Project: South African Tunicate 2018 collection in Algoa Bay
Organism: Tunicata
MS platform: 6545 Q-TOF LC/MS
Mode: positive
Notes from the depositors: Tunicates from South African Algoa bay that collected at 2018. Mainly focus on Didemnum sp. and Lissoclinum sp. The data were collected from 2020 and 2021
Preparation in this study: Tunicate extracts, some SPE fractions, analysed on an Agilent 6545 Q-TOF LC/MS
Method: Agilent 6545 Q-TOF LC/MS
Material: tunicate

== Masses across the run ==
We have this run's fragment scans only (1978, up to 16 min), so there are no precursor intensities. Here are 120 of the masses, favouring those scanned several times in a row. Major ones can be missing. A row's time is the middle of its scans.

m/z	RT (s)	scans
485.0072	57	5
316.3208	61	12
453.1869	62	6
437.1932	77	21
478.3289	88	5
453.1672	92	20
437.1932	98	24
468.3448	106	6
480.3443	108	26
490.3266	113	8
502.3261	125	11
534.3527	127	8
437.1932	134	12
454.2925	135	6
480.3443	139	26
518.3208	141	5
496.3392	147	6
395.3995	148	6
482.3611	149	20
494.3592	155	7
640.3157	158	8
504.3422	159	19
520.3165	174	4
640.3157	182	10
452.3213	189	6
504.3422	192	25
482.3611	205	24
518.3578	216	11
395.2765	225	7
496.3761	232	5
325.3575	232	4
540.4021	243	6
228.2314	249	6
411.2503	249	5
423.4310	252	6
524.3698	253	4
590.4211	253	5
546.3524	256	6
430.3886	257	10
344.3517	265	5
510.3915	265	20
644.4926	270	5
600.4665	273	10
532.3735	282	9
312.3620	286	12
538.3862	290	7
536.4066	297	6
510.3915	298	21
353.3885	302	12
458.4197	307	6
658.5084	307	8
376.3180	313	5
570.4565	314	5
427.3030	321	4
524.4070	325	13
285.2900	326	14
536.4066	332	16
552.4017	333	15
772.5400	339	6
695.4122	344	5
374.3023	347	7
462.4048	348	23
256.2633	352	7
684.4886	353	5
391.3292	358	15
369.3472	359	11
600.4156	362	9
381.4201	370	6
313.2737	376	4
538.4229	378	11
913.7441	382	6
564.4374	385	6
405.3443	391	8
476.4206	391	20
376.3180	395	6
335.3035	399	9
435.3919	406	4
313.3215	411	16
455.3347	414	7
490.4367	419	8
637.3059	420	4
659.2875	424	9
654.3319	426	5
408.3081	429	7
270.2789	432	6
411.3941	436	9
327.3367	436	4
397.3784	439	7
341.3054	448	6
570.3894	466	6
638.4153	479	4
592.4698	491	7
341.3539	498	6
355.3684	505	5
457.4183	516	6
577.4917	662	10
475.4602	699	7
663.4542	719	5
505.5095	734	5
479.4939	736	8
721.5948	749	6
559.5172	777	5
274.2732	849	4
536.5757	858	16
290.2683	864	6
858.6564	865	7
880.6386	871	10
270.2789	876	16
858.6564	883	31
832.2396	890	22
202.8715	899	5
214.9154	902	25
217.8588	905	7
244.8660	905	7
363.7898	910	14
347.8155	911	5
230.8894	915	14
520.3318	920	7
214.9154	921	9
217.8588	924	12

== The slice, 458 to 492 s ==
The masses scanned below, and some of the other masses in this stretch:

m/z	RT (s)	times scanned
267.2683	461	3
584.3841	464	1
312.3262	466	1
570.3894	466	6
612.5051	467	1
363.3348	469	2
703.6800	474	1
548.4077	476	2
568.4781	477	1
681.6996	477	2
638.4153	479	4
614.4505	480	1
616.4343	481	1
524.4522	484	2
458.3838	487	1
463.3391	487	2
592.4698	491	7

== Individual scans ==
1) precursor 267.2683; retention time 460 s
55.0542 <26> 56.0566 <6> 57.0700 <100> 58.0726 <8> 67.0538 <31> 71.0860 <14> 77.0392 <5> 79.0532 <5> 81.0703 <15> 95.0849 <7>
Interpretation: Composition C18H35O+; not identified further.
Peak formulas, by exact mass:
  95.0849: C7H11+
  81.0703: C6H9+
  79.0532: C6H7+
  71.0860: C5H11+
  67.0538: C5H7+
  57.0700: C4H9+
  55.0542: C4H7+

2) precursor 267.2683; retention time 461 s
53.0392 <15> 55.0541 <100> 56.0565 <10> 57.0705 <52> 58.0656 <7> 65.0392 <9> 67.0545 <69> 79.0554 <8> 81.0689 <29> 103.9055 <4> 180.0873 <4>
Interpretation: Tentative composition C18H35O+. A better scan would help confirm this.
Peak formulas, by exact mass:
  81.0689: C6H9+
  67.0545: C5H7+
  65.0392: C5H5+
  57.0705: C4H9+
  55.0541: C4H7+
  53.0392: C4H5+

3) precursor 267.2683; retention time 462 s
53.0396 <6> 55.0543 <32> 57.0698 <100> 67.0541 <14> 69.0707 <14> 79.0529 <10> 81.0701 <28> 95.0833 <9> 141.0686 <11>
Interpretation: Composition C18H35O+; not identified further.
Peak formulas, by exact mass:
  81.0701: C6H9+
  79.0529: C6H7+
  67.0541: C5H7+
  57.0698: C4H9+
  55.0543: C4H7+

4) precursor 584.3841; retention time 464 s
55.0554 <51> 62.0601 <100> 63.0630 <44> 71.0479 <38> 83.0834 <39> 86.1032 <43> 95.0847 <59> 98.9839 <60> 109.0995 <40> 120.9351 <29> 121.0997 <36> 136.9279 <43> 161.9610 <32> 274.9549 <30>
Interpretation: By mass alone: 95.0847 C7H11+, 62.0601 C2H8NO+. Formula: undetermined. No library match.

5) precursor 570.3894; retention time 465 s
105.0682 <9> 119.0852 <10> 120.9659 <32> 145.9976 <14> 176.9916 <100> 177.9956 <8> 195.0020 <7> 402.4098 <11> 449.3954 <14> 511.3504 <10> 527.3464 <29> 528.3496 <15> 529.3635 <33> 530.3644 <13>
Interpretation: By mass alone: 119.0852 C9H11+. Formula: undetermined. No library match.

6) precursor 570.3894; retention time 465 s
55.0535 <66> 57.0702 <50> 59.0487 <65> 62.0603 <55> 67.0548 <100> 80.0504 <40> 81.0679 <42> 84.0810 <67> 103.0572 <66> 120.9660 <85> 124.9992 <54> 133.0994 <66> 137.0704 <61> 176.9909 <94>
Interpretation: A weak lead: LPE O-24:2, C29H58NO6P, [M+Na]+. Another ion of the same compound would help confirm this.
Peak formulas, by exact mass:
  176.9909: C3H7NaO5P+
  84.0810: C5H10N+
  67.0548: C5H7+
  62.0603: C2H8NO+
  59.0487: C3H7O+
  57.0702: C4H9+
  55.0535: C4H7+

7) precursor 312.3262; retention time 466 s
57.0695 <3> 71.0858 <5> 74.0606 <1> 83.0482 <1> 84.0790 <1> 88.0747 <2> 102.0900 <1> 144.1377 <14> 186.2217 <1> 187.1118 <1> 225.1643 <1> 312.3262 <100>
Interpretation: Likely formula C20H41NO ([M+H]+, ion C20H42NO+). Likely class: Fatty Acyls.
Candidates for C20H41NO [M+H]+, with the chance of each:
  N-dodecyloctanamide, CCCCCCCCCCCCNC(=O)CCCCCCC: 0.47
  none of these: 0.53
Peak formulas, by exact mass:
  312.3262: C20H42NO+ (precursor)
  186.2217: C12H28N+
  144.1377: C8H18NO+
  102.0900: C5H12NO+
  88.0747: C4H10NO+
  83.0482: C5H7O+
  74.0606: C3H8NO+
  71.0858: C5H11+
  57.0695: C4H9+

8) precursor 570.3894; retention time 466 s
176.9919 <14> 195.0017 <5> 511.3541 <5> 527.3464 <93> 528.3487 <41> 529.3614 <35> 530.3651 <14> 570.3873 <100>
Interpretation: A weak lead: LPE O-24:2, C29H58NO6P, [M+Na]+. Another ion of the same compound would help confirm this.
Peak formulas, by exact mass:
  570.3873: C29H58NNaO6P+ (precursor)
  527.3464: C27H53NaO6P+ (loss of C2H5N)
  511.3541: C29H52O5P+
  195.0017: C3H9NaO6P+
  176.9919: C3H7NaO5P+

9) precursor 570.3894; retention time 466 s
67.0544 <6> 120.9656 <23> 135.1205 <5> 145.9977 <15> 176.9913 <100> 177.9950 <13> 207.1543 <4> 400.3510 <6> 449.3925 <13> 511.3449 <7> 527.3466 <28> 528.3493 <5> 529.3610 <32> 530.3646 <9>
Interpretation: Tentative composition C29H58NNaO6P+. Another ion of the same compound would help confirm this.
Peak formulas, by exact mass:
  527.3466: C27H53NaO6P+ (loss of C2H5N)
  449.3925: C27H54NaO3+
  176.9913: C3H7NaO5P+
  145.9977: C2H6NNaO3P+
  67.0544: C5H7+

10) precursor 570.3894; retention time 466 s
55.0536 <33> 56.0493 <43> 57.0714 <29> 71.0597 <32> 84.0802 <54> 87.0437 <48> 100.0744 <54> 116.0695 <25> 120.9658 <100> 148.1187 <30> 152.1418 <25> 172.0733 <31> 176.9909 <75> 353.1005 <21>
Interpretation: Tentative composition C29H58NNaO6P+. Another ion of the same compound would help confirm this.
Peak formulas, by exact mass:
  176.9909: C3H7NaO5P+
  152.1418: C10H18N+
  116.0695: C5H10NO2+
  100.0744: C5H10NO+
  87.0437: C4H7O2+
  84.0802: C5H10N+
  56.0493: C3H6N+
  55.0536: C4H7+

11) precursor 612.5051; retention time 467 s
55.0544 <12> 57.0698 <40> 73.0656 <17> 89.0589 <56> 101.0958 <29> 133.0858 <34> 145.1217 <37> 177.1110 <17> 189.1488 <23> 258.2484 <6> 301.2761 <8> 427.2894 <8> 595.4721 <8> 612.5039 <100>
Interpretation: Tentatively CCCCCCCCCCCCOCCOCCOCCOCCOCCOCCOCCOCCOCCCC or a related isomer (C32H66O9, [M+NH4]+).
Peak formulas, by exact mass:
  612.5039: C32H70NO9+ (precursor)
  427.2894: C20H43O9+
  301.2761: C21H35N+•
  145.1217: C8H17O2+
  101.0958: C6H13O+
  57.0698: C4H9+
  55.0544: C4H7+

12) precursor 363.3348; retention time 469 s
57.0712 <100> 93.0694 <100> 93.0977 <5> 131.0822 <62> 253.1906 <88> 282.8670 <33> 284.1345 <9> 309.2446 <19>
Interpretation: Tentative composition C21H44N2NaO+. Another ion of the same compound would help confirm this.

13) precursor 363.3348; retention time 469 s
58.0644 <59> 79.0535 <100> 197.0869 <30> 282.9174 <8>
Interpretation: Tentative composition C21H44N2NaO+. Another ion of the same compound would help confirm this.
Peak formulas, by exact mass:
  79.0535: C6H7+
  58.0644: C3H8N+

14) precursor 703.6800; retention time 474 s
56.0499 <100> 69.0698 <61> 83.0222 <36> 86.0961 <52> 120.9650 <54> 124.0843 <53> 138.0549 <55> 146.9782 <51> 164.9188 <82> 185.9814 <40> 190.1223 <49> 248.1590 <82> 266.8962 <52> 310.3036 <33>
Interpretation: By mass alone: 138.0549 C7H8NO2+, 86.0961 C5H12N+, 69.0698 C5H9+, 56.0499 C3H6N+. Possible markers: 86.0961 (leucine or isoleucine immonium). Formula: undetermined. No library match.

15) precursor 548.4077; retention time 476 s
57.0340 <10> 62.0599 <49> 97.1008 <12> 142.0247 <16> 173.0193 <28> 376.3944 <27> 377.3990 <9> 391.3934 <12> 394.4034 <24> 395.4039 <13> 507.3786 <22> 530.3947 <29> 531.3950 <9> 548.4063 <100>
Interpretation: Tentative composition C29H59NO6P+.
Peak formulas, by exact mass:
  548.4063: C29H59NO6P+ (precursor)
  530.3947: C29H57NO5P+ (loss of H2O)
  507.3786: C27H56O6P+ (loss of C2H3N)
  394.4034: C26H52NO+
  391.3934: C27H51O+
  173.0193: C3H10O6P+
  142.0247: C2H9NO4P+
  97.1008: C7H13+
  62.0599: C2H8NO+
  57.0340: C3H5O+

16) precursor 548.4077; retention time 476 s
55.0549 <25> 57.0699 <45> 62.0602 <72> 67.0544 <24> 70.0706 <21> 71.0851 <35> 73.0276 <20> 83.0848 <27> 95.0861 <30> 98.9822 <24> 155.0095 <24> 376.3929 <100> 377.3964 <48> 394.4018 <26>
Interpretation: A weak lead: LPE O-24:2, C29H58NO6P, [M+H]+. A better scan would help confirm this.
Peak formulas, by exact mass:
  394.4018: C26H52NO+
  376.3929: C26H50N+
  155.0095: C3H8O5P+
  83.0848: C6H11+
  73.0276: C3H5O2+
  71.0851: C5H11+
  67.0544: C5H7+
  62.0602: C2H8NO+
  57.0699: C4H9+
  55.0549: C4H7+

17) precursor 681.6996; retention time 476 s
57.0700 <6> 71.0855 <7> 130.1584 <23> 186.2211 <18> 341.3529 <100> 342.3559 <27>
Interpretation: The ion at 341.3529 would be the monomer if this is a proton-bound dimer. By mass alone: 130.1584 C8H20N+, 71.0855 C5H11+, 57.0700 C4H9+. Formula: undetermined. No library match.

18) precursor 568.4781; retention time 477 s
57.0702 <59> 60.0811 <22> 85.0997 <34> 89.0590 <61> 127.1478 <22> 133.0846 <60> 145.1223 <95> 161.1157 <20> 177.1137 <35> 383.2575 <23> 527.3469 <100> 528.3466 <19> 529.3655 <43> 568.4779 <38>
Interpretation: Composition C30H66NO8+; not identified further. Likely class: Organooxygen compounds.
Peak formulas, by exact mass:
  568.4779: C30H66NO8+ (precursor)
  161.1157: C8H17O3+
  145.1223: C8H17O2+
  127.1478: C9H19+
  57.0702: C4H9+

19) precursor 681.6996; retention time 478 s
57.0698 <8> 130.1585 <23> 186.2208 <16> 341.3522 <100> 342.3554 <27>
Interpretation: The ion at 341.3522 would be the monomer if this is a proton-bound dimer. By mass alone: 130.1585 C8H20N+, 57.0698 C4H9+. Formula: undetermined. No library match.

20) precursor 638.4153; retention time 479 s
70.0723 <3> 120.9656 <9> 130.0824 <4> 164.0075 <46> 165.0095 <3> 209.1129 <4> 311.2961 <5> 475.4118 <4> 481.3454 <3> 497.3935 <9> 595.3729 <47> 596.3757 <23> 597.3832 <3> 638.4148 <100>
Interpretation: Likely formula C33H62NO7P ([M+Na]+, ion C33H62NNaO7P+). Likely class: Glycerophospholipids.
Peak formulas, by exact mass:
  638.4148: C33H62NNaO7P+ (precursor)
  595.3729: C31H57NaO7P+ (loss of C2H5N)
  497.3935: C31H54NaO3+
  209.1129: C10H18NaO3+
  164.0075: C2H8NNaO4P+

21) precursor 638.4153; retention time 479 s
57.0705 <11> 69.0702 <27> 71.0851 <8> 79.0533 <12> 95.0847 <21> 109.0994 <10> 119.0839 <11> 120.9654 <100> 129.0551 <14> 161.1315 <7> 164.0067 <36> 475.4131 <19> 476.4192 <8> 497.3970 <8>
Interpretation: Tentative composition C33H62NNaO7P+. Likely class: Glycerophospholipids.
Peak formulas, by exact mass:
  475.4131: C31H55O3+
  164.0067: C2H8NNaO4P+
  161.1315: C12H17+
  129.0551: C7H8NNa+•
  95.0847: C7H11+
  79.0533: C6H7+
  71.0851: C5H11+
  69.0702: C5H9+
  57.0705: C4H9+

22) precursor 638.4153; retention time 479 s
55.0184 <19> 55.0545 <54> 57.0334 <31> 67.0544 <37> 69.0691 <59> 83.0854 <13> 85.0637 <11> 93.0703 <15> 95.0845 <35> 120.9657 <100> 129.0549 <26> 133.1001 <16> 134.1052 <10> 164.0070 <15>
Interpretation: Tentative composition C33H62NNaO7P+. A better scan would help confirm this.
Peak formulas, by exact mass:
  164.0070: C2H8NNaO4P+
  133.1001: C10H13+
  129.0549: C6H9O3+
  95.0845: C7H11+
  93.0703: C7H9+
  85.0637: C5H9O+
  83.0854: C6H11+
  69.0691: C5H9+
  67.0544: C5H7+
  57.0334: C3H5O+
  55.0545: C4H7+
  55.0184: C3H3O+

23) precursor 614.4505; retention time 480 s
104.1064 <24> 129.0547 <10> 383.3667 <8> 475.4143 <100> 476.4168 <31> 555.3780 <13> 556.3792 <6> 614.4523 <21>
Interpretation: A weak lead: LPC O-24:1, C32H66NO6P, [M+Na]+.
Peak formulas, by exact mass:
  614.4523: C32H66NNaO6P+ (precursor)
  555.3780: C29H57NaO6P+ (loss of C3H9N)
  475.4143: C31H55O3+
  129.0547: C6H9O3+
  104.1064: C5H14NO+

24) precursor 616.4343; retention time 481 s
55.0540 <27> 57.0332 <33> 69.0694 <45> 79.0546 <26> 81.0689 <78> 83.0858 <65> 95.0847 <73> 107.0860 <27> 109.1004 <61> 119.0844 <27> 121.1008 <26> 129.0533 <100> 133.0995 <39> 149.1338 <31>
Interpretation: Appears at about the same time as scan 20, and the two masses fit one molecule, C33H62NO7P, as [M+Na]+ there and [M+H]+ here. That would make the ion C33H63NO7P+.
Peak formulas, by exact mass:
  129.0533: C6H9O3+
  121.1008: C9H13+
  119.0844: C9H11+
  109.1004: C8H13+
  107.0860: C8H11+
  95.0847: C7H11+
  83.0858: C6H11+
  81.0689: C6H9+
  79.0546: C6H7+
  69.0694: C5H9+
  57.0332: C3H5O+
  55.0540: C4H7+

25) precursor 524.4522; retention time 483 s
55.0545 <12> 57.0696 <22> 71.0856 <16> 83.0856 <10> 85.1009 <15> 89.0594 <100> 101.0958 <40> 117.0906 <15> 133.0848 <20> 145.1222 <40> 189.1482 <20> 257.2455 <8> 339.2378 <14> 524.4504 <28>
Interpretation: Tentatively CCCCCCCCCCCCOCCOCCOCCOCCOCCOCCOCCCC or a related isomer (C28H58O7, [M+NH4]+). Likely class: Organooxygen compounds.
Peak formulas, by exact mass:
  524.4504: C28H62NO7+ (precursor)
  339.2378: C16H35O7+
  257.2455: C16H33O2+
  189.1482: C10H21O3+
  145.1222: C8H17O2+
  117.0906: C6H13O2+
  101.0958: C6H13O+
  85.1009: C6H13+
  83.0856: C6H11+
  71.0856: C5H11+
  57.0696: C4H9+
  55.0545: C4H7+

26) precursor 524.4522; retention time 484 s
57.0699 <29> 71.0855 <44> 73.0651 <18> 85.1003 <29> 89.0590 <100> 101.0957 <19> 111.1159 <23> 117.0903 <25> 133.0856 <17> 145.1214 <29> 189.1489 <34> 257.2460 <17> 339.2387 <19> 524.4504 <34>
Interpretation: Tentatively CCCCCCCCCCCCOCCOCCOCCOCCOCCOCCOCCCC or a related isomer (C28H58O7, [M+NH4]+). Likely class: Organooxygen compounds.
Peak formulas, by exact mass:
  524.4504: C28H62NO7+ (precursor)
  257.2460: C16H33O2+
  145.1214: C8H17O2+
  117.0903: C6H13O2+
  111.1159: C8H15+
  101.0957: C6H13O+
  85.1003: C6H13+
  73.0651: C4H9O+
  71.0855: C5H11+
  57.0699: C4H9+

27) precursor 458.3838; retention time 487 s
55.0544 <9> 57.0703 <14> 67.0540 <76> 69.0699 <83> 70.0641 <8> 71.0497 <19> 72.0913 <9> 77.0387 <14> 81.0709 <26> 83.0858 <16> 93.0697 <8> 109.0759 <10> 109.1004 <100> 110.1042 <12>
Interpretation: Tentative composition C26H52NO5+.
Peak formulas, by exact mass:
  109.1004: C8H13+
  93.0697: C7H9+
  83.0858: C6H11+
  77.0387: C6H5+
  71.0497: C4H7O+
  69.0699: C5H9+
  67.0540: C5H7+
  57.0703: C4H9+
  55.0544: C4H7+

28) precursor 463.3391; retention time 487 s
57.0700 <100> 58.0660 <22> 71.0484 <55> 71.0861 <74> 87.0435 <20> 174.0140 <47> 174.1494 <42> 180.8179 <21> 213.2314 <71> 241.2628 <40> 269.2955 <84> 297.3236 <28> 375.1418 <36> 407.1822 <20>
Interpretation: By mass alone: 87.0435 C4H7O2+, 57.0700 C4H9+. Formula: undetermined. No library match.

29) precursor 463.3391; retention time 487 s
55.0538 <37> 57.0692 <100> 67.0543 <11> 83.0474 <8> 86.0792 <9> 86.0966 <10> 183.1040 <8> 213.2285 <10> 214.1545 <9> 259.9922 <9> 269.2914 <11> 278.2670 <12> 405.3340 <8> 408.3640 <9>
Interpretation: By mass alone: 86.0966 C5H12N+, 67.0543 C5H7+, 57.0692 C4H9+, 55.0538 C4H7+. Formula: undetermined. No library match.

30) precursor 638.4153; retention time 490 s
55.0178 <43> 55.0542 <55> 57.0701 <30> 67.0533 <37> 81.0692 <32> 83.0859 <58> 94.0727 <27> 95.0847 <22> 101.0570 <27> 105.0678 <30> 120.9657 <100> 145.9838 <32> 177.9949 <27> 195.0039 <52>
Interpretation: Tentative composition C33H62NNaO7P+. A better scan would help confirm this.
Peak formulas, by exact mass:
  95.0847: C7H11+
  83.0859: C6H11+
  81.0692: C6H9+
  67.0533: C5H7+
  57.0701: C4H9+
  55.0542: C4H7+
  55.0178: C3H3O+

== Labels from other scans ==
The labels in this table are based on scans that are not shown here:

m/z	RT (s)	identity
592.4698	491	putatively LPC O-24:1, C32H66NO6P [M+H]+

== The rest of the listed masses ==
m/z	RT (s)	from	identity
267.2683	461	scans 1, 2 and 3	C18H35O+
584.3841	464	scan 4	unknown
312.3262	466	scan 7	probably C20H41NO [M+H]+
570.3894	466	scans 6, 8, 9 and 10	tentatively LPE O-24:2, C29H58NO6P [M+Na]+
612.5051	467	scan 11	tentatively CCCCCCCCCCCCOCCOCCOCCOCCOCCOCCOCCOCCOCCCC or an isomer, C32H66O9 [M+NH4]+, usually a lab contaminant
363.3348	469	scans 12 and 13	tentatively C21H44N2NaO+
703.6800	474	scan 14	unknown
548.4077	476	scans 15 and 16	tentatively LPE O-24:2, C29H58NO6P [M+H]+
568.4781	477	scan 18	C30H66NO8+
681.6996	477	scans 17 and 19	unknown
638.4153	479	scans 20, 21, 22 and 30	probably C33H62NO7P [M+Na]+
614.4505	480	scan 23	tentatively LPC O-24:1, C32H66NO6P [M+Na]+
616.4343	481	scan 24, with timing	probably [M+H]+ of the molecule that gives 638.4153 (C33H62NO7P)
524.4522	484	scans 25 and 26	tentatively CCCCCCCCCCCCOCCOCCOCCOCCOCCOCCOCCCC or an isomer, C28H58O7 [M+NH4]+, usually a lab contaminant
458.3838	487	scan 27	tentatively C26H52NO5+
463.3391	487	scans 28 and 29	unknown

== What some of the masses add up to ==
- At 479 s, 2 masses probably come from one molecule, C33H62NO7P: 638.4153 [M+Na]+ and 616.4343 [M+H]+.